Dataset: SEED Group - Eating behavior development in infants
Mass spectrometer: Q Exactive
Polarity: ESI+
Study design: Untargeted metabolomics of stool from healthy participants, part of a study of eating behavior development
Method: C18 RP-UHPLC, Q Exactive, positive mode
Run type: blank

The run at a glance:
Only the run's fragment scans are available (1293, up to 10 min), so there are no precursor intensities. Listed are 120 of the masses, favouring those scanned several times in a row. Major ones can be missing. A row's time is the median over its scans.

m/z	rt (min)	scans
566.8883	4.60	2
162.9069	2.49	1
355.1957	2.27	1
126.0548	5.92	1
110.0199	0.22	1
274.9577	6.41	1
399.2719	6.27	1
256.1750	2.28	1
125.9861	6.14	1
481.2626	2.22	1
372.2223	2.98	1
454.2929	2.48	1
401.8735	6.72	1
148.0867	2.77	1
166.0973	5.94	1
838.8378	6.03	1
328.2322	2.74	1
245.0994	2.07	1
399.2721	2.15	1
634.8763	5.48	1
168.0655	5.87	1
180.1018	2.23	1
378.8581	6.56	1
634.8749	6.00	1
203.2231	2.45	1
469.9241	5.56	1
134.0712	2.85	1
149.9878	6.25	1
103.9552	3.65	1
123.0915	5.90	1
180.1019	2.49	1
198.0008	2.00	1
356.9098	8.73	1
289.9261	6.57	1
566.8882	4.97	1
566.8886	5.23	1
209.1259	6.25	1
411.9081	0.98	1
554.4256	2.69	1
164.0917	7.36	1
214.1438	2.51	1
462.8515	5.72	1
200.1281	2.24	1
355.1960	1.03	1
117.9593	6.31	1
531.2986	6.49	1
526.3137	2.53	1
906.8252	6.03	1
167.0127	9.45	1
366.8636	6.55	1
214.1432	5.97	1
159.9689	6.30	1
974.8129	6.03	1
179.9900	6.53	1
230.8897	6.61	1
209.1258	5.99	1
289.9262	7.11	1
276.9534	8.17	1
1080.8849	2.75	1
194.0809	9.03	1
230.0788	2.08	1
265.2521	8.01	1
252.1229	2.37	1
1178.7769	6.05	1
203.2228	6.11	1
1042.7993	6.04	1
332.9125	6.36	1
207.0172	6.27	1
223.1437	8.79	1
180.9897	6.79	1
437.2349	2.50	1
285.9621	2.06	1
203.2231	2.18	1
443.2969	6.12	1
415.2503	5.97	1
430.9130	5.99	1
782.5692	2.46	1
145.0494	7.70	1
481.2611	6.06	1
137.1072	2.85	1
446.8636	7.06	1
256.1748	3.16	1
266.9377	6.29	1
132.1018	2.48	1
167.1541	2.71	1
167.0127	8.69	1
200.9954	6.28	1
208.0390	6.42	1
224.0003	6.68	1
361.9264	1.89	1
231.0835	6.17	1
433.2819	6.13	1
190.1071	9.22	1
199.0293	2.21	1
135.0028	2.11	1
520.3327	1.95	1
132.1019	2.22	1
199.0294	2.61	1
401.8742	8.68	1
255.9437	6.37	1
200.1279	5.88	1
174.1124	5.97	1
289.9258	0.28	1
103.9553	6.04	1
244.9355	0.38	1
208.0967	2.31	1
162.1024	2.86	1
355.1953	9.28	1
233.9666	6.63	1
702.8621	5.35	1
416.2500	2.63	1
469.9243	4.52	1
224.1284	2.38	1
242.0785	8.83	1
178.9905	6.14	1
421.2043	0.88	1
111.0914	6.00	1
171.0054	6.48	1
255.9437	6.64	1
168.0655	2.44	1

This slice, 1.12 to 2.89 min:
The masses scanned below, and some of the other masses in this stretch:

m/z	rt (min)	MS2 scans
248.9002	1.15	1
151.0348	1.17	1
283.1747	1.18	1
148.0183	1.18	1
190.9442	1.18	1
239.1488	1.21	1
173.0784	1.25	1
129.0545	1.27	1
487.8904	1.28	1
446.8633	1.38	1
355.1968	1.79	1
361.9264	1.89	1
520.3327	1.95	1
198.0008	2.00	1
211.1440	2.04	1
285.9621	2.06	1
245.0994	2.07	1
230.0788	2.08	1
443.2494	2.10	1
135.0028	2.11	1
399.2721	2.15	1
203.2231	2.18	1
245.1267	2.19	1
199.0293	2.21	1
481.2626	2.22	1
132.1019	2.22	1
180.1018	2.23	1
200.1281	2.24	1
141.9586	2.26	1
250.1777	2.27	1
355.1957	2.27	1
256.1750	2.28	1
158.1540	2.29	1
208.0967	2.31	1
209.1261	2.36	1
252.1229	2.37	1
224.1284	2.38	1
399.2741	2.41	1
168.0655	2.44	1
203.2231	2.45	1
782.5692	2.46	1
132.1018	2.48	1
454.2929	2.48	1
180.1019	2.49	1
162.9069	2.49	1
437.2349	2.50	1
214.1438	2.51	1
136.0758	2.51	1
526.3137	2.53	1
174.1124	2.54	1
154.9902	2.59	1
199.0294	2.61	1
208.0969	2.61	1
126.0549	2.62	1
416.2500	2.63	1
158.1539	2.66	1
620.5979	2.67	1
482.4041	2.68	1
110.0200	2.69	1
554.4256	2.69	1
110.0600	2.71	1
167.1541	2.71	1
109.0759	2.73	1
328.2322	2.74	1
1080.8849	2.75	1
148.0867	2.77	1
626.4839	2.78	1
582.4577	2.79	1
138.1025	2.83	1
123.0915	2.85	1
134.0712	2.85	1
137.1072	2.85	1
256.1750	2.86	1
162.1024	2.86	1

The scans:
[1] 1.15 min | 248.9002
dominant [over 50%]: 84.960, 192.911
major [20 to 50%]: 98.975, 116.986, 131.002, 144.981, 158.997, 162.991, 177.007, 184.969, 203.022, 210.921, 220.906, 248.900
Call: Likely inorganic or metal-containing ion. Estimated probability 0.80.

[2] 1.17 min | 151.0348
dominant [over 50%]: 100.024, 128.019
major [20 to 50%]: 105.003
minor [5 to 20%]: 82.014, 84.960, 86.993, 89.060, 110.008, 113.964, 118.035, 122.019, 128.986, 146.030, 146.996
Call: Probably not a sample metabolite as such: magnesium adduct ion, MgC5H7N2O2+. This scan alone may not settle the call. Estimated probability 0.75.

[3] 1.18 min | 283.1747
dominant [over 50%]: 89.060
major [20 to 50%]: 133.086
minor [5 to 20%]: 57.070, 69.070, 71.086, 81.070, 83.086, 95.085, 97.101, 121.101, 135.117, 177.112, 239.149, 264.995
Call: Likely Hexaethylene glycol, OCCOCCOCCOCCOCCOCCO (C12H26O7, [M+H]+). Estimated probability 0.78.
Possible structures for C12H26O7 [M+H]+ (probability):
  Hexaethylene glycol, OCCOCCOCCOCCOCCOCCO 78%
  none of these 22%
Annotated peaks:
  57.070 C4H9+
  69.070 C5H9+
  71.086 C5H11+
  81.070 C6H9+
  83.086 C6H11+
  89.060 C4H9O2+ from *CCOCCO
  95.085 C7H11+
  97.101 C7H13+
  121.101 C9H13+
  133.086 C6H13O3+ from *CCOCCOCCO
  135.117 C10H15+
  177.112 C8H17O4+ from *CCOCCOCCOCCO
  239.149 C10H23O6+ (loss of C2H4O)

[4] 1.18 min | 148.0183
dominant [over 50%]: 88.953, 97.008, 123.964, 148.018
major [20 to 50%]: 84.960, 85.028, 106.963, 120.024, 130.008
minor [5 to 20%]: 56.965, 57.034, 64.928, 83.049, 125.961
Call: Precursor loses H2O to 130.008, CO to 120.024. Low-mass fragments fit 85.028 C4H5O2+, 83.049 C5H7O+, 57.034 C3H5O+. No formula scored well. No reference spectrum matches.

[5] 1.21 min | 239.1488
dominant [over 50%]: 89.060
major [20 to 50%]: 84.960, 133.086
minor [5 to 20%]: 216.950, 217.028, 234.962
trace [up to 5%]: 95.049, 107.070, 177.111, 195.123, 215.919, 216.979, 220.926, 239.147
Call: Likely pentaethylene glycol, OCCOCCOCCOCCOCCO (C10H22O6, [M+H]+). Estimated probability 0.86. Likely class: Organooxygen compounds.
Possible structures for C10H22O6 [M+H]+ (probability):
  pentaethylene glycol, OCCOCCOCCOCCOCCO 86%
  none of these 14%
Annotated peaks:
  89.060 C4H9O2+ from *CCOCCO
  133.086 C6H13O3+ from *CCOCCOCCO
  239.147 C10H23O6+ (precursor)

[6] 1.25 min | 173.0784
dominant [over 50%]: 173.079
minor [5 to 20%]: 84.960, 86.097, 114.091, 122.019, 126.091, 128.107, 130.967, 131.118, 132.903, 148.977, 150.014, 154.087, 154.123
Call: No formula scored well. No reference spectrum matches.

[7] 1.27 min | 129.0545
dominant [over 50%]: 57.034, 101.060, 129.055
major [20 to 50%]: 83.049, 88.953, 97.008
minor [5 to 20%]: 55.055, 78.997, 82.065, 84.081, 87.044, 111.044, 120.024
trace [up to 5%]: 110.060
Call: C6H9O3+; most likely C6H8O3 as [M+H]+. No structure assigned. Estimated probability 0.81.
Possible structures for C6H8O3 [M+H]+ (probability):
  Sotolon, CC1=C(O)C(=O)OC1C 13%
  2-ethyl-3-hydroxy-2H-furan-5-one, CCC1OC(=O)C=C1O 8%
  Furaneol, CC1=C(O)C(=O)C(C)O1 7%
  2-ethyl-4-hydroxyfuran-3-one, CCC1OC=C(O)C1=O 4%
  2,3-dihydroxy-4-methylcyclopent-2-en-1-one, CC1CC(=O)C(O)=C1O 3%
  none of these 65%
Annotated peaks:
  55.055 C4H7+ (loss of C2H2O3)
  57.034 C3H5O+ (loss of C3H4O2)
  83.049 C5H7O+ (loss of CH2O2)
  87.044 C4H7O2+ (loss of C2H2O)
  101.060 C5H9O2+ (loss of CO)
  111.044 C6H7O2+ (loss of H2O)
  129.055 C6H9O3+ (precursor)

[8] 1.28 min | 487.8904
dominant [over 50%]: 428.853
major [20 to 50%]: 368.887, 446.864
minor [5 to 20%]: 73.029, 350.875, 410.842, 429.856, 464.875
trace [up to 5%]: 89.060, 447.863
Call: Likely inorganic or metal-containing ion. Estimated probability 0.80.

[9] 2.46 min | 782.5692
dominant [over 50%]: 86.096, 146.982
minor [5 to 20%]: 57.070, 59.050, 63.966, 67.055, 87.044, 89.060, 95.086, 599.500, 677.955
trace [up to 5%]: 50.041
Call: Likely the lipid PC 34:1 (C42H82NO8P, [M+Na]+). Estimated probability 0.71.
Annotated peaks:
  57.070 C4H9+
  59.050 C3H7O+
  67.055 C5H7+
  86.096 C5H12N+
  87.044 C4H7O2+
  95.086 C7H11+
  146.982 C2H5NaO4P+
  599.500 C37H68NaO4+ (loss of C5H14NO4P)

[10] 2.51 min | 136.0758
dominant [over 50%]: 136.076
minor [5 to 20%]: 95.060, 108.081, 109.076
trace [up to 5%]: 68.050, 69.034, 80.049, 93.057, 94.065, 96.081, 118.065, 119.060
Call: The ion is C8H10NO+. Estimated probability 0.97.
Annotated peaks:
  68.050 C4H6N+ (loss of C4H4O)
  69.034 C4H5O+ (loss of C4H5N)
  80.049 C5H6N+ (loss of C3H4O)
  93.057 C6H7N+•
  94.065 C6H8N+ (loss of C2H2O)
  108.081 C7H10N+ (loss of CO)
  118.065 C8H8N+ (loss of H2O)
  136.076 C8H10NO+ (precursor)

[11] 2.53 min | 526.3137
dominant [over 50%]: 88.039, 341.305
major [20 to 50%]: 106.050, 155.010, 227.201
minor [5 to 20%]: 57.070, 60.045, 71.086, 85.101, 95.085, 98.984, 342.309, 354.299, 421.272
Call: Lipid LPS 18:0 (C24H48NO9P, [M+H]+); chains and positions are not fixed. Estimated probability 0.93.
Annotated peaks:
  57.070 C4H9+
  60.045 C2H6NO+
  71.086 C5H11+
  85.101 C6H13+
  88.039 C3H6NO2+
  95.085 C7H11+
  98.984 H4O4P+
  106.050 C3H8NO3+
  155.010 C3H8O5P+
  227.201 C14H27O2+
  341.305 C21H41O3+ (loss of C3H8NO6P)
  354.299 C21H40NO3+ (loss of C3H9O6P)
  421.272 C21H42O6P+ (loss of C3H7NO3)

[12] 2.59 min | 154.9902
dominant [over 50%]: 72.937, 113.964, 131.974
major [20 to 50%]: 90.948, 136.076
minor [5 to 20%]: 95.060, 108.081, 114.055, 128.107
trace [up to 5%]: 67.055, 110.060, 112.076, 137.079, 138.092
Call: Probably not a sample metabolite as such: iron adduct ion, FeC4H7N2O+. Estimated probability 0.95.

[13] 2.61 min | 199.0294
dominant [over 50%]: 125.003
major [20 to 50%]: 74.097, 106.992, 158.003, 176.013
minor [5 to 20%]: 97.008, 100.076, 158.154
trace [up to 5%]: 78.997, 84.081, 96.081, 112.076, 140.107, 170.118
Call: No formula scored well. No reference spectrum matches.

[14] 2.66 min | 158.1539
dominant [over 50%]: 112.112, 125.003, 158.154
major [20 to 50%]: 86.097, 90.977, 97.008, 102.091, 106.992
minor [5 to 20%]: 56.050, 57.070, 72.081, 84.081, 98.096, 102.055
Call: C9H20NO+; most likely C9H19NO as [M+H]+. No structure assigned. Estimated probability 0.80.
Annotated peaks:
  56.050 C3H6N+ (loss of C6H14O)
  57.070 C4H9+ (loss of C5H11NO)
  72.081 C4H10N+ (loss of C5H10O)
  84.081 C5H10N+ (loss of C4H10O)
  86.097 C5H12N+ (loss of C4H8O)
  98.096 C6H12N+ (loss of C3H8O)
  102.091 C5H12NO+ (loss of C4H8)
  112.112 C7H14N+ (loss of C2H6O)
  158.154 C9H20NO+ (precursor)

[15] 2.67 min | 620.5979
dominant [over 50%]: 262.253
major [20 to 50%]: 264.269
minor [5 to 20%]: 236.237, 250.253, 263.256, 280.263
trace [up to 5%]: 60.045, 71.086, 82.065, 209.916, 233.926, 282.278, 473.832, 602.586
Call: Fragments are those of a ceramide. Mass fits Cer 40:2;O2, C40H77NO3, as [M+H]+. Only the total of carbons and double bonds is known.
Annotated peaks:
  236.237 C16H30N+
  250.253 C17H32N+
  262.253 C18H32N+
  264.269 C18H34N+
  280.263 C18H34NO+

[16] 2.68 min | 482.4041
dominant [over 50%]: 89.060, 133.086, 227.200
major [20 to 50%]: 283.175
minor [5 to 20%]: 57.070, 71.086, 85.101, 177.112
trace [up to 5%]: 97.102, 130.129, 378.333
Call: C25H56NO7+; most likely C25H52O7 as [M+NH4]+. No structure assigned. This scan alone may not settle the call. Estimated probability 0.76.
Possible structures for C25H52O7 [M+NH4]+ (probability):
  CCCCCCCCCCCCCOCCOCCOCCOCCOCCOCCO 25%
  CC(C)CCCCCCCCCCOCCOCCOCCOCCOCCOCCO 8%
  none of these 67%
Annotated peaks:
  57.070 C4H9+
  71.086 C5H11+
  85.101 C6H13+
  97.102 C7H13+
  227.200 C14H27O2+
  283.175 C12H27O7+ (loss of C13H29N)

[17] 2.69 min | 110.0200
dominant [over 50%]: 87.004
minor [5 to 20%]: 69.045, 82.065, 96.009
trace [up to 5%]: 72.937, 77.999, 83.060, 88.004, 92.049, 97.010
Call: Likely inorganic or metal-containing ion. Estimated probability 0.91.

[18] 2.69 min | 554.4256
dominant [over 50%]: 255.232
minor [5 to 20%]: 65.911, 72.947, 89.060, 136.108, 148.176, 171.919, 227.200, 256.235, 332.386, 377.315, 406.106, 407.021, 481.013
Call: Low-mass fragments fit 89.060 C4H9O2+. Ranked ion formulas (unconfirmed): C28H60NO9+, score 0.34. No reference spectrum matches.

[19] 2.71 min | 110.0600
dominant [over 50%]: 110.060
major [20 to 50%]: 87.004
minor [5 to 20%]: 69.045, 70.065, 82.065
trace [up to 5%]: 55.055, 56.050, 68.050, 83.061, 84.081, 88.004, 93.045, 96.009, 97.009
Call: C6H8NO+; most likely C6H7NO as [M+H]+. No structure assigned.

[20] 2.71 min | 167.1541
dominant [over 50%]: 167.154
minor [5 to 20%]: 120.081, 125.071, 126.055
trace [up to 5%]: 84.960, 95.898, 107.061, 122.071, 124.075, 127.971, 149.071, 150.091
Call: Ion formula probably C10H19N2+.

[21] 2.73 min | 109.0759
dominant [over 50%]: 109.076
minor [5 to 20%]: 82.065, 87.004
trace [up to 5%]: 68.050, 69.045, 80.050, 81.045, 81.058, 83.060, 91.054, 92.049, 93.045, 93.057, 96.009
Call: C6H9N2+; most likely C6H8N2 as [M+H]+. No structure assigned. Estimated probability 0.90.
Possible structures for C6H8N2 [M+H]+ (probability):
  2,6-dimethylpyrazine, Cc1cncc(C)n1 11%
  2,3-dimethylpyrazine, Cc1nccnc1C 6%
  2,4-dimethylpyrimidine, Cc1ccnc(C)n1 5%
  2,5-dimethylpyrazine, Cc1cnc(C)cn1 4%
  none of these 74%
Annotated peaks:
  68.050 C4H6N+ (loss of C2H3N)
  69.045 C3H5N2+ (loss of C3H4)
  80.050 C5H6N+ (loss of CH3N)
  81.045 C4H5N2+ (loss of C2H4)
  82.065 C5H8N+ (loss of HCN)
  83.060 C4H7N2+ (loss of C2H2)
  92.049 C6H6N+ (loss of NH3)
  93.045 C5H5N2+ (loss of CH4)
  93.057 C6H7N+•
  109.076 C6H9N2+ (precursor)

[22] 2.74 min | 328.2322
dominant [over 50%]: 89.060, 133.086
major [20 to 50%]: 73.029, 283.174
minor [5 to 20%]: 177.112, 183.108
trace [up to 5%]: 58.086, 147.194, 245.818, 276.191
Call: C14H34NO7+; most likely C14H30O7 as [M+NH4]+. No structure assigned. Estimated probability 0.87.
Possible structures for C14H30O7 [M+NH4]+ (probability):
  CCOCCOCCOCCOCCOCCOCCO 36%
  none of these 64%
Annotated peaks:
  73.029 C3H5O2+
  89.060 C4H9O2+
  133.086 C6H13O3+
  177.112 C8H17O4+
  283.174 C12H27O7+ (loss of C2H7N)

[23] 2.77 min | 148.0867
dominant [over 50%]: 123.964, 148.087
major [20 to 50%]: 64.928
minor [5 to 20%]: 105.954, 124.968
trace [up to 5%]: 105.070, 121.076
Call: Ion formula probably C8H10N3+. The call may need more than this one scan. Much of the strong signal is not assigned to this ion.

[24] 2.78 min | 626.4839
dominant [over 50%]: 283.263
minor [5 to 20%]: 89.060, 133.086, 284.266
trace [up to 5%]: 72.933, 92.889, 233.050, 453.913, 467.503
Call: Likely CCCCCCCCCCCCCCCC(=O)OCCOCCOCCOCCOCCOCCOCCOCCO or a close isomer (C32H64O10, [M+NH4]+). Estimated probability 0.79.
Annotated peaks:
  89.060 C4H9O2+
  133.086 C6H13O3+
  283.263 C18H35O2+

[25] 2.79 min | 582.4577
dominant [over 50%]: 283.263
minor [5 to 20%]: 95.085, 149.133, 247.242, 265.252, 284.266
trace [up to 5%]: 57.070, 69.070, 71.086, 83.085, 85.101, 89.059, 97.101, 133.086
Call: Ion formula probably C30H64NO9+. Estimated probability 0.51.
Annotated peaks:
  57.070 C4H9+
  89.059 C4H9O2+
  95.085 C7H11+
  149.133 C11H17+
  247.242 C18H31+
  265.252 C18H33O+
  283.263 C18H35O2+

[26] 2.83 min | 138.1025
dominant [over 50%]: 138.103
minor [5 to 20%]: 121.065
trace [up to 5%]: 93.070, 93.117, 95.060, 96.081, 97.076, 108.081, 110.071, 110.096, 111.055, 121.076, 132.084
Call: The ion is C7H12N3+.

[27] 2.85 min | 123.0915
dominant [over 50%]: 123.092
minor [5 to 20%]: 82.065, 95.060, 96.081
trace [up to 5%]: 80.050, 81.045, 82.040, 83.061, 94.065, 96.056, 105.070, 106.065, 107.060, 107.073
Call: The ion is C7H11N2+. Estimated probability 1.00.
Annotated peaks:
  80.050 C5H6N+ (loss of C2H5N)
  81.045 C4H5N2+ (loss of C3H6)
  82.065 C5H8N+ (loss of C2H3N)
  83.061 C4H7N2+ (loss of C3H4)
  94.065 C6H8N+ (loss of CH3N)
  95.060 C5H7N2+ (loss of C2H4)
  96.081 C6H10N+ (loss of HCN)
  106.065 C7H8N+ (loss of NH3)
  107.060 C6H7N2+ (loss of CH4)
  107.073 C7H9N+•
  123.092 C7H11N2+ (precursor)

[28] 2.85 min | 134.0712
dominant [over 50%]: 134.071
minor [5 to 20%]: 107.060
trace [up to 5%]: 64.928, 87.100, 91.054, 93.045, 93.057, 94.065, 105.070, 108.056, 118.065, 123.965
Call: C7H8N3+; most likely C7H7N3 as [M+H]+. No structure assigned. Estimated probability 0.75.
Annotated peaks:
  93.045 C5H5N2+ (loss of C2H3N)
  93.057 C6H7N+•
  94.065 C6H8N+ (loss of CN2)
  107.060 C6H7N2+ (loss of HCN)
  108.056 C5H6N3+ (loss of C2H2)
  134.071 C7H8N3+ (precursor)

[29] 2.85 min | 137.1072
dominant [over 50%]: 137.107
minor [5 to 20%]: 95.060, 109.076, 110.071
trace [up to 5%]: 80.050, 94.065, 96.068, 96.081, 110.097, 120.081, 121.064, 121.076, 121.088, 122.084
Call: C8H13N2+; most likely C8H12N2 as [M+H]+. No structure assigned. Estimated probability 0.75.
Annotated peaks:
  80.050 C5H6N+ (loss of C3H7N)
  94.065 C6H8N+ (loss of C2H5N)
  95.060 C5H7N2+ (loss of C3H6)
  96.081 C6H10N+ (loss of C2H3N)
  109.076 C6H9N2+ (loss of C2H4)
  110.097 C7H12N+ (loss of HCN)
  120.081 C8H10N+ (loss of NH3)
  121.076 C7H9N2+ (loss of CH4)
  121.088 C8H11N+•
  122.084 C7H10N2+•
  137.107 C8H13N2+ (precursor)

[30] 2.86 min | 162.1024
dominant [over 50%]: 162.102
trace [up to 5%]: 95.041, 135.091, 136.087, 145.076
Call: C9H12N3+; most likely C9H11N3 as [M+H]+. No structure assigned. Estimated probability 0.92.
Possible structures for C9H11N3 [M+H]+ (probability):
  4,8-dimethyl-3,8a-dihydropyrido[3,2-d]pyrimidine, CC1=CC=NC2=C(C)NC=NC12 26%
  N'-[4-[(E)-prop-1-enyl]-3-pyridinyl]methanimidamide, CC=Cc1ccncc1N=CN 4%
  none of these 70%
Annotated peaks:
  135.091 C8H11N2+ (loss of HCN)
  136.087 C7H10N3+ (loss of C2H2)
  145.076 C9H9N2+ (loss of NH3)
  162.102 C9H12N3+ (precursor)

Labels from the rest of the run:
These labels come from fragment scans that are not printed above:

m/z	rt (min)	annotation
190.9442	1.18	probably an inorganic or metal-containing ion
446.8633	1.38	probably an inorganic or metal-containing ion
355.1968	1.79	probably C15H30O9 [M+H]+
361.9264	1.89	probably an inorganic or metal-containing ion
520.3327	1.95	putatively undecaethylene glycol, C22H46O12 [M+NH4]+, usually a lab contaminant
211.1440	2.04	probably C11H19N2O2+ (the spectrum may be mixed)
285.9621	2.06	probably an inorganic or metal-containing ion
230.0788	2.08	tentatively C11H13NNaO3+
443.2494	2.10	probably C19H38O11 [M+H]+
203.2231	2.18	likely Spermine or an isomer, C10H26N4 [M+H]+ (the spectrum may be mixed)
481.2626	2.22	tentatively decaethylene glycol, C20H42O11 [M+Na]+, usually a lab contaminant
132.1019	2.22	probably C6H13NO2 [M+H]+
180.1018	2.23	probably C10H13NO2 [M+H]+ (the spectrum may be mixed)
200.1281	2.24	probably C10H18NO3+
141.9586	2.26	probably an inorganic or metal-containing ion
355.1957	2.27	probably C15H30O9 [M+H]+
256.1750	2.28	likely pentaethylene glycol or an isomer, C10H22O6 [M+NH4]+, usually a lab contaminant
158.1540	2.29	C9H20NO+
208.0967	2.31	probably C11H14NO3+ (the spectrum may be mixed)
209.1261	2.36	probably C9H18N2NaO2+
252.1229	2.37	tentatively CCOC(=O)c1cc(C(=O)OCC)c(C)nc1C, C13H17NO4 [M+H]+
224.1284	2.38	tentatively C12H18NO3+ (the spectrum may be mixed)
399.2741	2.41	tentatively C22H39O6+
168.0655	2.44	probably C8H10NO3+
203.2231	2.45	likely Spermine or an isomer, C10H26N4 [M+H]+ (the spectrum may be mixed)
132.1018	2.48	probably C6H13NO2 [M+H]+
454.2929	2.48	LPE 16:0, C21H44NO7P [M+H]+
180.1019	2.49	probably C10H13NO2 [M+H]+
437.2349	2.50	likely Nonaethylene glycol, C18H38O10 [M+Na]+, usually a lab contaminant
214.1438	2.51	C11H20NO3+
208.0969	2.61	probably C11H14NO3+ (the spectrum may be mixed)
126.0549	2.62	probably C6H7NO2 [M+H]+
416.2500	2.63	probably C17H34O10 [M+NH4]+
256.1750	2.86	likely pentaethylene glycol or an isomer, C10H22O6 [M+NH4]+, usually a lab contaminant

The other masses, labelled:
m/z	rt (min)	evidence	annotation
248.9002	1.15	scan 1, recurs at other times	probably an inorganic or metal-containing ion (perhaps background, or a peak's tail)
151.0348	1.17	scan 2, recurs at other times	probably a magnesium adduct ion (perhaps background, or a peak's tail)
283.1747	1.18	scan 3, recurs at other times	likely Hexaethylene glycol, C12H26O7 [M+H]+, usually a lab contaminant (perhaps background, or a peak's tail)
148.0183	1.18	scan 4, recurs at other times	not assigned (perhaps background, or a peak's tail)
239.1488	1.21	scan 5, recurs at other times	likely pentaethylene glycol, C10H22O6 [M+H]+, usually a lab contaminant (perhaps background, or a peak's tail)
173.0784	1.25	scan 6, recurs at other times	not assigned (perhaps background, or a peak's tail)
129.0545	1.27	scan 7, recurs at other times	probably C6H8O3 [M+H]+ (perhaps background, or a peak's tail)
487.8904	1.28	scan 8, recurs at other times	probably an inorganic or metal-containing ion (perhaps background, or a peak's tail)
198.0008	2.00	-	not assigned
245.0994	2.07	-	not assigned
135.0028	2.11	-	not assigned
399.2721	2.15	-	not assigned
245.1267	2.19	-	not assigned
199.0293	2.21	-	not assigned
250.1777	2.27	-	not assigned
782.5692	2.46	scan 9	likely PC 34:1, C42H82NO8P [M+Na]+
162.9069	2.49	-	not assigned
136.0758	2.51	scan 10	C8H10NO+
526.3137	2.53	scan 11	LPS 18:0, C24H48NO9P [M+H]+
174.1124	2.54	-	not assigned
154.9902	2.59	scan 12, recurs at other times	probably an iron adduct ion (perhaps background, or a peak's tail)
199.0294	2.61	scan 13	not assigned
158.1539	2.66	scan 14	probably C9H19NO [M+H]+
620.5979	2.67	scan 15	Cer 40:2;O2, C40H77NO3 [M+H]+
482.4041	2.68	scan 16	probably C25H52O7 [M+NH4]+
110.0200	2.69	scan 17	probably an inorganic or metal-containing ion
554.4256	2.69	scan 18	not assigned
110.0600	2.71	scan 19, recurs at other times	probably C6H7NO [M+H]+ (perhaps background, or a peak's tail)
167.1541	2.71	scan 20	tentatively C10H19N2+
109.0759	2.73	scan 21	probably C6H8N2 [M+H]+
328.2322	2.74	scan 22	probably C14H30O7 [M+NH4]+
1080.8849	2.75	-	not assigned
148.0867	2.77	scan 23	tentatively C8H10N3+ (the spectrum may be mixed)
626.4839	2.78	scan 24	likely CCCCCCCCCCCCCCCC(=O)OCCOCCOCCOCCOCCOCCOCCOCCO or an isomer, C32H64O10 [M+NH4]+, usually a lab contaminant
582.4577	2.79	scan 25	tentatively C30H64NO9+
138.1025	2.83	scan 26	probably C7H12N3+
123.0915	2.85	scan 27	C7H11N2+
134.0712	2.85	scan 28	probably C7H7N3 [M+H]+
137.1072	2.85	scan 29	probably C8H12N2 [M+H]+
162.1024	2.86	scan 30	probably C9H11N3 [M+H]+